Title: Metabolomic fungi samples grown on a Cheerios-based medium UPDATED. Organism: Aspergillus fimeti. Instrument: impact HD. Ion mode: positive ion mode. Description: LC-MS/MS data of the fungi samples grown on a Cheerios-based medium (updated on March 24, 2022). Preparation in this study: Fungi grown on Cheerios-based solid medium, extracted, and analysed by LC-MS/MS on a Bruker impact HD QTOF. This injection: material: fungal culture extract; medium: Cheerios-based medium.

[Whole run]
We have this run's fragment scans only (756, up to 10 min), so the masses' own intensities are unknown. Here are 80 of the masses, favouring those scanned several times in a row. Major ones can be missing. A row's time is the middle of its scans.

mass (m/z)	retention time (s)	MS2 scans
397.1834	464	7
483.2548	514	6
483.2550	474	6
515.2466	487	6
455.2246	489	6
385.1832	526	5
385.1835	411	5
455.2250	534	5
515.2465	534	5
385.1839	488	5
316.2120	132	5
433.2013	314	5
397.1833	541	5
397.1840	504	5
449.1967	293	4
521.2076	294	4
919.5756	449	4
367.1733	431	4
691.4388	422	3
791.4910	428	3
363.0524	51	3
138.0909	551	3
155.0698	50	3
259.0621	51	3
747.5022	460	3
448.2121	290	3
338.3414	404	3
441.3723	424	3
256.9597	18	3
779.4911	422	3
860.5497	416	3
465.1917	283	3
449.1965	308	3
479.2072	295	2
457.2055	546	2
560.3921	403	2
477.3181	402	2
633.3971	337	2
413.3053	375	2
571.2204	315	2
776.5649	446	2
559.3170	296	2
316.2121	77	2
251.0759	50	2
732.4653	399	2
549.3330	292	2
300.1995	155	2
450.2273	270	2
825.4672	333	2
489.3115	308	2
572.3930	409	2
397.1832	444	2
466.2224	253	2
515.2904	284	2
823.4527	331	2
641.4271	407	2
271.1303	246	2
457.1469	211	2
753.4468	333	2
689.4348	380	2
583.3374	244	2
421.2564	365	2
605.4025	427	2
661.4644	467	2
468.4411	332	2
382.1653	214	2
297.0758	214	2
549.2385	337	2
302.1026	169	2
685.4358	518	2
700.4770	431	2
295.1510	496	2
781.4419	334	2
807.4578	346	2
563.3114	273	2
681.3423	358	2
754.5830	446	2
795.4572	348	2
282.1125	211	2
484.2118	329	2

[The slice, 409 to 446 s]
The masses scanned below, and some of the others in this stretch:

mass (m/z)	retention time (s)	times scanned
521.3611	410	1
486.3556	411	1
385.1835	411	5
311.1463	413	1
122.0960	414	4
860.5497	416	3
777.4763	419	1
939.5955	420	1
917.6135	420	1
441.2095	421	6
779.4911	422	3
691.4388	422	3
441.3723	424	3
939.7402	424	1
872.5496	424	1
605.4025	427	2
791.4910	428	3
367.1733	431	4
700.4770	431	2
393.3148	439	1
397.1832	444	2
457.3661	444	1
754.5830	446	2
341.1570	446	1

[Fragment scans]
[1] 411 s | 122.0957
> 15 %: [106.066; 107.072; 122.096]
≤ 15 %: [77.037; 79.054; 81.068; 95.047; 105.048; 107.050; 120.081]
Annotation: Losses from the precursor: C2H7N to 77.037. Small ions: 79.054 C6H7+.

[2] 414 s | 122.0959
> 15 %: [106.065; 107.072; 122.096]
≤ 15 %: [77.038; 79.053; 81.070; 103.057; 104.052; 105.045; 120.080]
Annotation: Ion C8H12N+, likely [M+H]+ of C8H11N; structure open.
Structure candidates for C8H11N [M+H]+, most likely first: 2,4,6-Trimethylpyridine, Cc1cc(C)nc(C)c1, p=0.21; 3,5-Xylidine, Cc1cc(C)cc(N)c1, p=0.04; 2,3-Xylidine, Cc1cccc(N)c1C, p=0.03; 2,4-Dimethylaniline, Cc1ccc(N)c(C)c1, p=0.03; none of these, p=0.69
Fragment ions: 122.096 C8H12N+ (precursor); 107.072 C7H9N+•; 106.065 C7H8N+; 81.070 C6H9+; 79.053 C6H7+; 77.038 C6H5+

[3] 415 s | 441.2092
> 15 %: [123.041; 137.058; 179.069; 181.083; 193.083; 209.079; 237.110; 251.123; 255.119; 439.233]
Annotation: Ion C20H34NaO9+, likely [M+Na]+ of C20H34O9; structure open. This scan alone may not settle the call.
Fragment ions: 255.119 C11H20NaO5+; 237.110 C11H18NaO4+; 209.079 C11H13O4+; 193.083 C9H14NaO3+; 181.083 C8H14NaO3+; 179.069 C10H11O3+; 137.058 C6H10NaO2+; 123.041 C5H8NaO2+

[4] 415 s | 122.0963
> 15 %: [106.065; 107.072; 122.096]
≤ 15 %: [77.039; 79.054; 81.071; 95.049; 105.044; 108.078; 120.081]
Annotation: Ion C8H12N+, likely [M+H]+ of C8H11N; structure open.
Structure candidates for C8H11N [M+H]+, most likely first: 2,4,6-Trimethylpyridine, Cc1cc(C)nc(C)c1, p=0.21; 3,5-Xylidine, Cc1cc(C)cc(N)c1, p=0.04; 2,3-Xylidine, Cc1cccc(N)c1C, p=0.03; 2,4-Dimethylaniline, Cc1ccc(N)c(C)c1, p=0.03; none of these, p=0.69
Fragment ions: 122.096 C8H12N+ (precursor); 107.072 C7H9N+•; 106.065 C7H8N+; 81.071 C6H9+; 79.054 C6H7+; 77.039 C6H5+

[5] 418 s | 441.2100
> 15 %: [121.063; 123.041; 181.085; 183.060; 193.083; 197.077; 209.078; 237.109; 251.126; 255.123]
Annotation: Ion C20H34NaO9+, likely [M+Na]+ of C20H34O9; structure open. This scan alone may not settle the call.
Fragment ions: 255.123 C13H19O5+; 251.126 C12H20NaO4+; 237.109 C11H18NaO4+; 209.078 C9H14NaO4+; 197.077 C8H14NaO4+; 193.083 C9H14NaO3+; 181.085 C10H13O3+; 123.041 C5H8NaO2+; 121.063 C6H10NaO+

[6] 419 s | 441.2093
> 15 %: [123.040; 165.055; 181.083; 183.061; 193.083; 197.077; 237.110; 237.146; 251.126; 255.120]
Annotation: Ion C20H34NaO9+, likely [M+Na]+ of C20H34O9; structure open. This scan alone may not settle the call.
Fragment ions: 255.120 C11H20NaO5+; 251.126 C12H20NaO4+; 237.146 C12H22NaO3+; 237.110 C11H18NaO4+; 197.077 C8H14NaO4+; 193.083 C9H14NaO3+; 181.083 C8H14NaO3+; 165.055 C9H9O3+

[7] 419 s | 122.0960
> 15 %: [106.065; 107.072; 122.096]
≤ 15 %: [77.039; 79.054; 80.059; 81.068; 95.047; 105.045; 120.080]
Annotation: Ion C8H12N+, likely [M+H]+ of C8H11N; structure open.
Structure candidates for C8H11N [M+H]+, most likely first: 2,4,6-Trimethylpyridine, Cc1cc(C)nc(C)c1, p=0.21; 3,5-Xylidine, Cc1cc(C)cc(N)c1, p=0.04; 2,3-Xylidine, Cc1cccc(N)c1C, p=0.03; 2,4-Dimethylaniline, Cc1ccc(N)c(C)c1, p=0.03; none of these, p=0.69
Fragment ions: 122.096 C8H12N+ (precursor); 107.072 C7H9N+•; 106.065 C7H8N+; 79.054 C6H7+

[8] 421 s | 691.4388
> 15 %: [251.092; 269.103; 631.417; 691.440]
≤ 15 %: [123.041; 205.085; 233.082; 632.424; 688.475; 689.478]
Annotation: Ion C37H64NaO10+, likely [M+Na]+ of C37H64O10; structure open.
Fragment ions: 691.440 C37H64NaO10+ (precursor); 632.424 C35H61NaO8+•; 631.417 C35H60NaO8+; 251.092 C13H15O5+; 205.085 C12H13O3+; 123.041 C5H8NaO2+

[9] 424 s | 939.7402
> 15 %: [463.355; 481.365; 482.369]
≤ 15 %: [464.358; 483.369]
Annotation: Ion formula probably C60H100NaO6+.

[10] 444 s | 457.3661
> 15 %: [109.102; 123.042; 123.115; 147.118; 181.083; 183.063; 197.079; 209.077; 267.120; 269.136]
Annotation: Small ions: 109.102 C8H13+.

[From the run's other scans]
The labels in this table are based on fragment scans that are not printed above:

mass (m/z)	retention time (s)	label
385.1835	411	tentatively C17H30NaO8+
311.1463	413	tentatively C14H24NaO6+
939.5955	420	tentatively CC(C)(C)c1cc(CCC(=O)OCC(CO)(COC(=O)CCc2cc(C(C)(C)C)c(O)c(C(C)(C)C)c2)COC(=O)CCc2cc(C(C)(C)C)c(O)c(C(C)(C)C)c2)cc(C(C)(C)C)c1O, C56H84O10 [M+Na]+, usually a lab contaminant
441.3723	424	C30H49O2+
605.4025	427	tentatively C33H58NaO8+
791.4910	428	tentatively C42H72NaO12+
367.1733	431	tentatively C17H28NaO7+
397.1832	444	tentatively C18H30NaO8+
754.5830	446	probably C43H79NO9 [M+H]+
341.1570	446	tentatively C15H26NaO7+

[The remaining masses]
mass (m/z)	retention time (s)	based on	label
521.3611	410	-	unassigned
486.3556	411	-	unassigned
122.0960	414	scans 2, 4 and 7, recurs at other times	probably C8H11N [M+H]+ (perhaps background, or a peak's tail)
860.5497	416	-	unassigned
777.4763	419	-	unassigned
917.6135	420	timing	probably [M+H]+ of the molecule that gives 939.5955 (C56H84O10), usually a lab contaminant
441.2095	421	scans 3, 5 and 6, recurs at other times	probably C20H34O9 [M+Na]+ (perhaps background, or a peak's tail)
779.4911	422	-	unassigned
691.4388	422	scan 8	probably C37H64O10 [M+Na]+
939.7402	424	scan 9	tentatively C60H100NaO6+
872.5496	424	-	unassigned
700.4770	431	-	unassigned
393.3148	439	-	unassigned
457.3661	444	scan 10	unassigned

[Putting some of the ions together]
- At 420 s, 2 masses probably come from one molecule, tentatively CC(C)(C)c1cc(CCC(=O)OCC(CO)(COC(=O)CCc2cc(C(C)(C)C)c(O)c(C(C)(C)C)c2)COC(=O)CCc2cc(C(C)(C)C)c(O)c(C(C)(C)C)c2)cc(C(C)(C)C)c1O (C56H84O10), usually a lab contaminant: 939.5955 [M+Na]+ and 917.6135 [M+H]+.